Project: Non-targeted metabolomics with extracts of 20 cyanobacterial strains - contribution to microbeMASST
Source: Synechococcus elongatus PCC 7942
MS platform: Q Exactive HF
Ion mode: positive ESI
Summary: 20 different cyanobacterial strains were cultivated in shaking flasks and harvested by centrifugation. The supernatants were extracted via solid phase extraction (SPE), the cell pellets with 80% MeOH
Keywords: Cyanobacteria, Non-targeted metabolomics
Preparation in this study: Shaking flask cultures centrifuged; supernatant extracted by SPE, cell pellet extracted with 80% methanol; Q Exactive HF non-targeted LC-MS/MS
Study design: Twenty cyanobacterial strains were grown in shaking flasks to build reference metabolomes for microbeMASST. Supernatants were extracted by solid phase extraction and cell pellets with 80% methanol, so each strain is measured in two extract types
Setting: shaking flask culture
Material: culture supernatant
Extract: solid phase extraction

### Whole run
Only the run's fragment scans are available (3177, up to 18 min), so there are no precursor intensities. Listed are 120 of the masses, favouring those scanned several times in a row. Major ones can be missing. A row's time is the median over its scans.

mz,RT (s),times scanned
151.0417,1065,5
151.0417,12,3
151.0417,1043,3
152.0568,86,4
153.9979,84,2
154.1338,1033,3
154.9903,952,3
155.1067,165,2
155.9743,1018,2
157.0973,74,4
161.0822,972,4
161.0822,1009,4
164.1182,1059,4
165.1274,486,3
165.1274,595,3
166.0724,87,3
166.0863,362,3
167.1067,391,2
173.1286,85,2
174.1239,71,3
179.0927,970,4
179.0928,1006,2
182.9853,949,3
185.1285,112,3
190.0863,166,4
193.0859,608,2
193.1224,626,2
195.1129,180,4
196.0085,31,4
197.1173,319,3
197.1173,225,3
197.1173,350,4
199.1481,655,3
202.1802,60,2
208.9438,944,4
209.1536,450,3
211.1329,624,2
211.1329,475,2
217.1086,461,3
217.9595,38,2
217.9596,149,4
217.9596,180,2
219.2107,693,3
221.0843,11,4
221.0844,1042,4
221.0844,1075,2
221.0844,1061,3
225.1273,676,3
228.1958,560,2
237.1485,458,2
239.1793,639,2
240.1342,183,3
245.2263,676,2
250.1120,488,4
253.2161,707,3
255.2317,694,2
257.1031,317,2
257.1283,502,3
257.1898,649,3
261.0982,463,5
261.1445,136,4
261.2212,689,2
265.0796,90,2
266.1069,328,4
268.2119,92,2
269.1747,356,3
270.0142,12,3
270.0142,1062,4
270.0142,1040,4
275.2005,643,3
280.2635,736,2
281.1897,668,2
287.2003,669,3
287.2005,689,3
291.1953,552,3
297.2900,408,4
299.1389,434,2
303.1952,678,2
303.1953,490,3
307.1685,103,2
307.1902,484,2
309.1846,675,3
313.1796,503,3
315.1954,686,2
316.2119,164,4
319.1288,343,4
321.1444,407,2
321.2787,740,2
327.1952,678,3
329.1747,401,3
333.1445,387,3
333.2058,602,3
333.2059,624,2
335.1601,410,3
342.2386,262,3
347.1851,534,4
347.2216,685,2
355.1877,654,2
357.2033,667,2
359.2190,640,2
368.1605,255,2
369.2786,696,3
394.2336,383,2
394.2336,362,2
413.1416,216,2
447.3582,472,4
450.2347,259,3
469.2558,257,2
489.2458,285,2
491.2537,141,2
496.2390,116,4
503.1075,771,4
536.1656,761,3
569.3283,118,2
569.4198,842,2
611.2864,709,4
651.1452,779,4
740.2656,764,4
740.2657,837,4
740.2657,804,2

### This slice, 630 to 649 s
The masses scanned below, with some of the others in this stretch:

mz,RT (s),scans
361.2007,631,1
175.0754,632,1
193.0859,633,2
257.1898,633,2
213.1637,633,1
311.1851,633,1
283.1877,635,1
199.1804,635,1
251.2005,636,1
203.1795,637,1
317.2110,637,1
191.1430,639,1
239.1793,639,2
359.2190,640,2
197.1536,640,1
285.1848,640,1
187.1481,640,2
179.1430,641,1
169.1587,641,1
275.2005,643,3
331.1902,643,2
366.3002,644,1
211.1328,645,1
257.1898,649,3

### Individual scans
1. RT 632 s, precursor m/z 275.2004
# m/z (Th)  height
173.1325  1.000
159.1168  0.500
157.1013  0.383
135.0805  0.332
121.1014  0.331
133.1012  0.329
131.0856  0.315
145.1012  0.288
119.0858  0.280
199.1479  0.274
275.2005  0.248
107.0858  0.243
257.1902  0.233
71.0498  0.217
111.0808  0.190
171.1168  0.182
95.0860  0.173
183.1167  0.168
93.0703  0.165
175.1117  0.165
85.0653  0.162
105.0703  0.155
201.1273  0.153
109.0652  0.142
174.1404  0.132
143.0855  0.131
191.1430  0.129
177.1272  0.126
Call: Composition C18H27O2+; not identified further. Estimated probability 1.00. Likely class: Prenol lipids.
Annotated peaks: 275.2005 precursor | 257.1902 C18H25O+ (H2O lost) | 201.1273 C14H17O+ (C4H10O lost) | 199.1479 C15H19+ (C3H8O2 lost) | 191.1430 C13H19O+ (C5H8O lost) | 177.1272 C12H17O+ (C6H10O lost) | 175.1117 C12H15O+ | 174.1404 C13H18+• | 173.1325 C13H17+ | 171.1168 C13H15+ | 159.1168 C12H15+ | 157.1013 C12H13+ | 145.1012 C11H13+ | 143.0855 C11H11+ | 135.0805 C9H11O+ | 133.1012 C10H13+ | 131.0856 C10H11+ | 121.1014 C9H13+ | 119.0858 C9H11+ | 111.0808 C7H11O+ | 109.0652 C7H9O+ | 107.0858 C8H11+ | 105.0703 C8H9+ | 95.0860 C7H11+ | 93.0703 C7H9+ | 85.0653 C5H9O+ | 71.0498 C4H7O+

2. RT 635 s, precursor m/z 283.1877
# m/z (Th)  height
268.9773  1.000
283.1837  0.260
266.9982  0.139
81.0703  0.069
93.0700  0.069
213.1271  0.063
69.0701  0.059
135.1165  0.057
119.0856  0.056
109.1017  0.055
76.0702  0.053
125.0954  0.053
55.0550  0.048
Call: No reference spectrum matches. Formula: undetermined. Low-mass fragments fit 81.0703 C6H9+, 69.0701 C5H9+.

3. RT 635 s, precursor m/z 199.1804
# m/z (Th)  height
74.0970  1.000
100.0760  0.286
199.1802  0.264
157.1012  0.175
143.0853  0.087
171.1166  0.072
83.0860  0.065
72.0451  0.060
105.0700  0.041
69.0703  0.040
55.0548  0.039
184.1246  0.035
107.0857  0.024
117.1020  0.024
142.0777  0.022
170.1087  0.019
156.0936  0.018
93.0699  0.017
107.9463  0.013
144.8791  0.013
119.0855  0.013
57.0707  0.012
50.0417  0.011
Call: [M+H]+ of C11H22N2O; a weak lead is 3-cyclohexyl-1,1-diethylurea, CCN(CC)C(=O)NC1CCCCC1 or something close to it. Estimated probability 0.50. Likely class: Organic carbonic acids and derivatives.
Chance of each structure for C11H22N2O [M+H]+: 3-cyclohexyl-1,1-diethylurea, CCN(CC)C(=O)NC1CCCCC1 27% | none of these 73%
Annotated peaks: 199.1802 precursor | 105.0700 C8H9+ | 100.0760 C5H10NO+ (C6H13N lost) | 83.0860 C6H11+ | 74.0970 C4H12N+ | 72.0451 C3H6NO+

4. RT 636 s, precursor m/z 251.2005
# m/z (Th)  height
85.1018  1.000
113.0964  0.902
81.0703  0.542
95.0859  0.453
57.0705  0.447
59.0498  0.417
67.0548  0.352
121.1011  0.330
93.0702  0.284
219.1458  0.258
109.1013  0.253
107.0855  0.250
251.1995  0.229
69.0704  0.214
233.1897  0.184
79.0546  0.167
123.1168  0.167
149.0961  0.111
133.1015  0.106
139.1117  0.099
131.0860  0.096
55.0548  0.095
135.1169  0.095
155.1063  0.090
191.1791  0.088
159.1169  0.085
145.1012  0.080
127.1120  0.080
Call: Composition C16H27O2+; not identified further. Estimated probability 1.00.
Annotated peaks: 251.1995 precursor | 233.1897 C16H25O+ (H2O lost) | 191.1791 C14H23+ (C2H4O2 lost) | 155.1063 C9H15O2+ (C7H12 lost) | 149.0961 C10H13O+ | 139.1117 C9H15O+ | 135.1169 C10H15+ | 133.1015 C10H13+ | 131.0860 C10H11+ | 127.1120 C8H15O+ | 123.1168 C9H15+ | 121.1011 C9H13+ | 113.0964 C7H13O+ | 109.1013 C8H13+ | 107.0855 C8H11+ | 95.0859 C7H11+ | 93.0702 C7H9+ | 85.1018 C6H13+ | 81.0703 C6H9+ | 79.0546 C6H7+ | 69.0704 C5H9+ | 67.0548 C5H7+ | 59.0498 C3H7O+ | 57.0705 C4H9+ | 55.0548 C4H7+

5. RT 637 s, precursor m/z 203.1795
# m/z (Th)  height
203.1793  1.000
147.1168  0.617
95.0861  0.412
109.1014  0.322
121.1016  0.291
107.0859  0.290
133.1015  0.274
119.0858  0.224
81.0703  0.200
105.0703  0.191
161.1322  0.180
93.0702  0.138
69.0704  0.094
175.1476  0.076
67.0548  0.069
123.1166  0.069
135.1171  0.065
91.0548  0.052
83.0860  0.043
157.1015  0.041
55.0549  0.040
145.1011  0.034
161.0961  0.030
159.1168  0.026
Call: Composition C15H23+; not identified further. Estimated probability 1.00.
Annotated peaks: 203.1793 precursor | 175.1476 C13H19+ (C2H4 lost) | 161.1322 C12H17+ (C3H6 lost) | 159.1168 C12H15+ (C3H8 lost) | 147.1168 C11H15+ (C4H8 lost) | 145.1011 C11H13+ (C4H10 lost) | 135.1171 C10H15+ (C5H8 lost) | 133.1015 C10H13+ (C5H10 lost) | 123.1166 C9H15+ (C6H8 lost) | 121.1016 C9H13+ (C6H10 lost) | 119.0858 C9H11+ (C6H12 lost) | 109.1014 C8H13+ (C7H10 lost) | 107.0859 C8H11+ (C7H12 lost) | 105.0703 C8H9+ (C7H14 lost) | 95.0861 C7H11+ | 93.0702 C7H9+ | 91.0548 C7H7+ | 83.0860 C6H11+ | 81.0703 C6H9+ | 69.0704 C5H9+ | 67.0548 C5H7+ | 55.0549 C4H7+

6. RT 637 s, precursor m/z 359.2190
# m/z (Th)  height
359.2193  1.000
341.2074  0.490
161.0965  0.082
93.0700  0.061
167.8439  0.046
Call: Tentative composition C20H32NaO4+. A better scan would help confirm this.

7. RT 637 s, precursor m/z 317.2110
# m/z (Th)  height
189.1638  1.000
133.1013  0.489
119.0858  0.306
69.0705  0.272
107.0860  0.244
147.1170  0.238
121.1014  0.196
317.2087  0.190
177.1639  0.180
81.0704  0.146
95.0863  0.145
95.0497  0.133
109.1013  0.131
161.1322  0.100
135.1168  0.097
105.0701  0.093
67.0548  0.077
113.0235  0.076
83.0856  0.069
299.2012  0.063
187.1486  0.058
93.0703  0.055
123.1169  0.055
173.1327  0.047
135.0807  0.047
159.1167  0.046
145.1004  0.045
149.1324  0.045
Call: Composition C20H29O3+; not identified further. Estimated probability 1.00.
Annotated peaks: 317.2087 precursor | 299.2012 C20H27O2+ (H2O lost) | 189.1638 C14H21+ | 187.1486 C14H19+ | 177.1639 C13H21+ | 173.1327 C13H17+ | 161.1322 C12H17+ | 159.1167 C12H15+ | 149.1324 C11H17+ | 147.1170 C11H15+ | 135.1168 C10H15+ | 135.0807 C9H11O+ | 133.1013 C10H13+ | 123.1169 C9H15+ | 121.1014 C9H13+ | 119.0858 C9H11+ | 113.0235 C5H5O3+ | 109.1013 C8H13+ | 107.0860 C8H11+ | 105.0701 C8H9+ | 95.0863 C7H11+ | 95.0497 C6H7O+ | 93.0703 C7H9+ | 83.0856 C6H11+ | 81.0704 C6H9+ | 69.0705 C5H9+ | 67.0548 C5H7+

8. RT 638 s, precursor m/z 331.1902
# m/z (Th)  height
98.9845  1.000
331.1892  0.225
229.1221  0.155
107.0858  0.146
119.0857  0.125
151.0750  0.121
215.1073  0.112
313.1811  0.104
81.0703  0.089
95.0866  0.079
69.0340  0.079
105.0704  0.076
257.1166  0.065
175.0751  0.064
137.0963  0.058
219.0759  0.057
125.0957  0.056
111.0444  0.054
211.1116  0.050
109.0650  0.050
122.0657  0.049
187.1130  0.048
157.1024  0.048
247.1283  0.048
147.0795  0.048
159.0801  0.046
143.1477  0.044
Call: Composition C20H27O4+; not identified further. Much of the strong signal is not assigned to this ion.

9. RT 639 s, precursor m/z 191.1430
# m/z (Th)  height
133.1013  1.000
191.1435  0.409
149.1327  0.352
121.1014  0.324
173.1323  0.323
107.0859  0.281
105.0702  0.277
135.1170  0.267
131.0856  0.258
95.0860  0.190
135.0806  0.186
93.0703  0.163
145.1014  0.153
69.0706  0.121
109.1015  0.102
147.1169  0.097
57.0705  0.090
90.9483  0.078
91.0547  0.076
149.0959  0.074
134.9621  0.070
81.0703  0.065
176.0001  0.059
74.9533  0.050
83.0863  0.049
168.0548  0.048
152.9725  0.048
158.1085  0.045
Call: Composition C13H19O+; not identified further. Estimated probability 1.00.
Annotated peaks: 191.1435 precursor | 173.1323 C13H17+ (H2O lost) | 149.1327 C11H17+ (C2H2O lost) | 149.0959 C10H13O+ (C3H6 lost) | 147.1169 C11H15+ (C2H4O lost) | 145.1014 C11H13+ (C2H6O lost) | 135.1170 C10H15+ (C3H4O lost) | 135.0806 C9H11O+ (C4H8 lost) | 133.1013 C10H13+ (C3H6O lost) | 131.0856 C10H11+ (C3H8O lost) | 121.1014 C9H13+ (C4H6O lost) | 109.1015 C8H13+ (C5H6O lost) | 107.0859 C8H11+ (C5H8O lost) | 105.0702 C8H9+ (C5H10O lost) | 95.0860 C7H11+ (C6H8O lost) | 93.0703 C7H9+ (C6H10O lost) | 91.0547 C7H7+ | 83.0863 C6H11+ | 81.0703 C6H9+ | 69.0706 C5H9+ | 57.0705 C4H9+

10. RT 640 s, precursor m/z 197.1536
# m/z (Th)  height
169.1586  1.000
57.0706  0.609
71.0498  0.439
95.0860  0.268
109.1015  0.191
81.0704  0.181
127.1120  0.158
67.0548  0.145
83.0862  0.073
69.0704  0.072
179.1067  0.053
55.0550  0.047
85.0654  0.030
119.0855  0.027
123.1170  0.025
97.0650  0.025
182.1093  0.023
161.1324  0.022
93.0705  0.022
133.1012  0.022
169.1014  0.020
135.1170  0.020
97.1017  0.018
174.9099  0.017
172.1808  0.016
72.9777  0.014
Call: Composition C12H21O2+; not identified further. Estimated probability 1.00.
Annotated peaks: 169.1586 C11H21O+ (CO lost) | 127.1120 C8H15O+ (C4H6O lost) | 109.1015 C8H13+ (C4H8O2 lost) | 95.0860 C7H11+ | 83.0862 C6H11+ | 81.0704 C6H9+ | 71.0498 C4H7O+ | 69.0704 C5H9+ | 67.0548 C5H7+ | 57.0706 C4H9+ | 55.0550 C4H7+

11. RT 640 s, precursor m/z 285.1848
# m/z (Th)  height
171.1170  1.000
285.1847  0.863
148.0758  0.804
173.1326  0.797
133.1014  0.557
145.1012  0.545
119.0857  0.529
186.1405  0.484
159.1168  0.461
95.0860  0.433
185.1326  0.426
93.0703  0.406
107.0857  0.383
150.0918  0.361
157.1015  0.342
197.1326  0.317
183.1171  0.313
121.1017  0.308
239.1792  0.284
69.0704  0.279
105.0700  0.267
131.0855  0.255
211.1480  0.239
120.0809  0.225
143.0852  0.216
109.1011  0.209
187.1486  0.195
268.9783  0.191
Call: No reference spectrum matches. Formula: undetermined. Losses from the precursor: CH2O2 to 239.1792. Low-mass fragments fit 173.1326 C13H17+, 171.1170 C13H15+, 159.1168 C12H15+, 157.1015 C12H13+, 145.1012 C11H13+, 133.1014 C10H13+, 131.0855 C10H11+, 121.1017 C9H13+, 120.0809 C8H10N+, 119.0857 C9H11+, 109.1011 C8H13+, 107.0857 C8H11+, 105.0700 C8H9+, 95.0860 C7H11+, 93.0703 C7H9+, 69.0704 C5H9+. Possible markers: 120.0809 (phenylalanine immonium).

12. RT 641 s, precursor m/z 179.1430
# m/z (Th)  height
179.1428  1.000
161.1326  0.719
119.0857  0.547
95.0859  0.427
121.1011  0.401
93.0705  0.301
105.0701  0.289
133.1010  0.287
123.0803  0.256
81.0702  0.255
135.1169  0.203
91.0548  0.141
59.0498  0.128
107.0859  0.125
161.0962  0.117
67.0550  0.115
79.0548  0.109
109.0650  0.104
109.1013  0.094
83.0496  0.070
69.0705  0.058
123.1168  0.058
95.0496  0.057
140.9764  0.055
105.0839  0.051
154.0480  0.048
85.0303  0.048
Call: Composition C12H19O+; not identified further. Estimated probability 1.00.
Annotated peaks: 179.1428 precursor | 161.1326 C12H17+ (H2O lost) | 135.1169 C10H15+ (C2H4O lost) | 133.1010 C10H13+ (C2H6O lost) | 123.1168 C9H15+ (C3H4O lost) | 123.0803 C8H11O+ (C4H8 lost) | 121.1011 C9H13+ (C3H6O lost) | 119.0857 C9H11+ (C3H8O lost) | 109.1013 C8H13+ (C4H6O lost) | 109.0650 C7H9O+ (C5H10 lost) | 107.0859 C8H11+ (C4H8O lost) | 105.0701 C8H9+ (C4H10O lost) | 95.0859 C7H11+ (C5H8O lost) | 95.0496 C6H7O+ (C6H12 lost) | 93.0705 C7H9+ (C5H10O lost) | 91.0548 C7H7+ (C5H12O lost) | 83.0496 C5H7O+ (C7H12 lost) | 81.0702 C6H9+ (C6H10O lost) | 79.0548 C6H7+ | 69.0705 C5H9+ | 67.0550 C5H7+ | 59.0498 C3H7O+

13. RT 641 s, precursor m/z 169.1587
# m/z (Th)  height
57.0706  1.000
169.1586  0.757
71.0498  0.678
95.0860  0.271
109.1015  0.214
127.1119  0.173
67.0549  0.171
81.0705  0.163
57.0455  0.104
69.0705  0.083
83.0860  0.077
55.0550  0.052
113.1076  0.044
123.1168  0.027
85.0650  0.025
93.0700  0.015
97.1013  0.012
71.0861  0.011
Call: Composition C11H21O+; not identified further. May be an in-source fragment. Estimated probability 1.00.
Annotated peaks: 169.1586 precursor | 127.1119 C8H15O+ (C3H6 lost) | 109.1015 C8H13+ (C3H8O lost) | 95.0860 C7H11+ (C4H10O lost) | 83.0860 C6H11+ (C5H10O lost) | 81.0705 C6H9+ (C5H12O lost) | 71.0498 C4H7O+ (C7H14 lost) | 69.0705 C5H9+ | 67.0549 C5H7+ | 57.0706 C4H9+ | 55.0550 C4H7+

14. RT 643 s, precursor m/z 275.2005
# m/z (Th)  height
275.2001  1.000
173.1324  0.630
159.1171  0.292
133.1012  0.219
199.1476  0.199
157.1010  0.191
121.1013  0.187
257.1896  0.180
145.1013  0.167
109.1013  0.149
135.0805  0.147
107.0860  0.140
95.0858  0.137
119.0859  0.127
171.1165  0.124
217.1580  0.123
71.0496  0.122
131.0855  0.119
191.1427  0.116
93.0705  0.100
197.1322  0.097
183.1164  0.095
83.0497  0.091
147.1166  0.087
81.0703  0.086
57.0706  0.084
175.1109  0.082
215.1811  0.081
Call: Composition C18H27O2+; not identified further. Estimated probability 1.00.
Annotated peaks: 275.2001 precursor | 199.1476 C15H19+ (C3H8O2 lost) | 197.1322 C15H17+ | 191.1427 C13H19O+ (C5H8O lost) | 173.1324 C13H17+ | 171.1165 C13H15+ | 159.1171 C12H15+ | 157.1010 C12H13+ | 147.1166 C11H15+ | 145.1013 C11H13+ | 135.0805 C9H11O+ | 133.1012 C10H13+ | 131.0855 C10H11+ | 121.1013 C9H13+ | 119.0859 C9H11+ | 109.1013 C8H13+ | 107.0860 C8H11+ | 95.0858 C7H11+ | 93.0705 C7H9+ | 83.0497 C5H7O+ | 81.0703 C6H9+ | 71.0496 C4H7O+ | 57.0706 C4H9+

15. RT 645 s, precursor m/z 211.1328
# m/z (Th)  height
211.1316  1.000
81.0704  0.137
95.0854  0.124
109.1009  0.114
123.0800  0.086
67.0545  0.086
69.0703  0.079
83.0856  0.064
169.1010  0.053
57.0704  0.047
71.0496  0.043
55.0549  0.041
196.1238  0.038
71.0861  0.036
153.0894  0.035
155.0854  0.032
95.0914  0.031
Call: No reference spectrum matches. Formula: undetermined. Low-mass fragments fit 95.0854 C7H11+, 83.0856 C6H11+, 81.0704 C6H9+, 71.0861 C5H11+, 71.0496 C4H7O+, 69.0703 C5H9+, 67.0545 C5H7+, 57.0704 C4H9+.

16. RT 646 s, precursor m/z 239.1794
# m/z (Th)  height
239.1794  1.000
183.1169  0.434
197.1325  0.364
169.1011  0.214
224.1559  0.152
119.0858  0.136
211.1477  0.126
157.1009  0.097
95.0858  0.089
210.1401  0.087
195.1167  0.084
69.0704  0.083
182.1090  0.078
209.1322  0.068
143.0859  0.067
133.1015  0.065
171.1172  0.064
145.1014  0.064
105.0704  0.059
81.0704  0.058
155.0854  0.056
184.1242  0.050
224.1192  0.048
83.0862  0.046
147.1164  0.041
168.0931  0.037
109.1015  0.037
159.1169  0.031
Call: Tentative composition C18H23+. Estimated probability 0.77.
Annotated peaks: 239.1794 precursor | 224.1559 C17H20+• | 211.1477 C16H19+ (C2H4 lost) | 210.1401 C16H18+• | 209.1322 C16H17+ (C2H6 lost) | 197.1325 C15H17+ (C3H6 lost) | 195.1167 C15H15+ (C3H8 lost) | 184.1242 C14H16+• | 183.1169 C14H15+ (C4H8 lost) | 182.1090 C14H14+• | 171.1172 C13H15+ (C5H8 lost) | 169.1011 C13H13+ (C5H10 lost) | 159.1169 C12H15+ (C6H8 lost) | 157.1009 C12H13+ (C6H10 lost) | 155.0854 C12H11+ (C6H12 lost) | 147.1164 C11H15+ (C7H8 lost) | 145.1014 C11H13+ (C7H10 lost) | 143.0859 C11H11+ (C7H12 lost) | 133.1015 C10H13+ | 119.0858 C9H11+ | 109.1015 C8H13+ | 105.0704 C8H9+ | 95.0858 C7H11+ | 83.0862 C6H11+ | 81.0704 C6H9+ | 69.0704 C5H9+

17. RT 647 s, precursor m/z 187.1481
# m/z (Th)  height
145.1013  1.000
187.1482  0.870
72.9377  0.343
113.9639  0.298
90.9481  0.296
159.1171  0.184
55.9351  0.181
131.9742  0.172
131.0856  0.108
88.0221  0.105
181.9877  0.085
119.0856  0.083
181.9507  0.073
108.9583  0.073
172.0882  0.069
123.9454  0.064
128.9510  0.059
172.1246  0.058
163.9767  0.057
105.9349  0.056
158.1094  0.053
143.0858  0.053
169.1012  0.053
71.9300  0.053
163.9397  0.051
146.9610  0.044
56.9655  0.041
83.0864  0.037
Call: Composition C14H19+; not identified further. A better scan would help confirm this.

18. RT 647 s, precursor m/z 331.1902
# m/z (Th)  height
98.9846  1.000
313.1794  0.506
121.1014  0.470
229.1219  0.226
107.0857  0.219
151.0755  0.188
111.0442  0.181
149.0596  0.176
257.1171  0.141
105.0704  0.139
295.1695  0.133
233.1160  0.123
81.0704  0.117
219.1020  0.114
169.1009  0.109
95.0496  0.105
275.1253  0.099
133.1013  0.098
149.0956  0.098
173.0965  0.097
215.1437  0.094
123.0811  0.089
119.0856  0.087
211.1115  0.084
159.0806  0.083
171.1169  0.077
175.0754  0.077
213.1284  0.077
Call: Composition C20H27O4+; not identified further. Estimated probability 0.99.
Annotated peaks: 295.1695 C20H23O2+ (2 H2O lost) | 257.1171 C16H17O3+ (C4H10O lost) | 229.1219 C15H17O2+ | 219.1020 C13H15O3+ | 215.1437 C15H19O+ | 213.1284 C15H17O+ | 211.1115 C15H15O+ | 175.0754 C11H11O2+ | 173.0965 C12H13O+ | 171.1169 C13H15+ | 169.1009 C13H13+ | 159.0806 C11H11O+ | 151.0755 C9H11O2+ | 149.0956 C10H13O+ | 149.0596 C9H9O2+ | 133.1013 C10H13+ | 123.0811 C8H11O+ | 121.1014 C9H13+ | 119.0856 C9H11+ | 111.0442 C6H7O2+ | 107.0857 C8H11+ | 105.0704 C8H9+ | 95.0496 C6H7O+ | 81.0704 C6H9+

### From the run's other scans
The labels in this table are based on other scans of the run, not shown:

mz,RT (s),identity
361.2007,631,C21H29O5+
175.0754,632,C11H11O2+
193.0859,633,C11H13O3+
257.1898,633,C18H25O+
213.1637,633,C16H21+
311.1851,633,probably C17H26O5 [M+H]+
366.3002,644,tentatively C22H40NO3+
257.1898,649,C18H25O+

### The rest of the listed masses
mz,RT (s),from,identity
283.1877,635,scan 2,unknown
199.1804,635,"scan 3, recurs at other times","tentatively 3-cyclohexyl-1,1-diethylurea or an isomer, C11H22N2O [M+H]+ (perhaps background, or a peak's tail)"
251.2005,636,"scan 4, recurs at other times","C16H27O2+ (perhaps background, or a peak's tail)"
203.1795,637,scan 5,C15H23+
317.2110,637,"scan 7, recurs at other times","C20H29O3+ (perhaps background, or a peak's tail)"
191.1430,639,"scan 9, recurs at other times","C13H19O+ (perhaps background, or a peak's tail)"
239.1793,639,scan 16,tentatively C18H23+
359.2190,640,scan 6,tentatively C20H32NaO4+
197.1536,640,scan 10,C12H21O2+
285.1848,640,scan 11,unknown
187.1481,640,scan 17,probably C14H19+
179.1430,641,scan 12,C12H19O+
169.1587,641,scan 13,C11H21O+
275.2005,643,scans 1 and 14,C18H27O2+
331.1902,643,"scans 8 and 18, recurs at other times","probably C20H27O4+ (the spectrum may be mixed) (perhaps background, or a peak's tail)"
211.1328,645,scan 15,unknown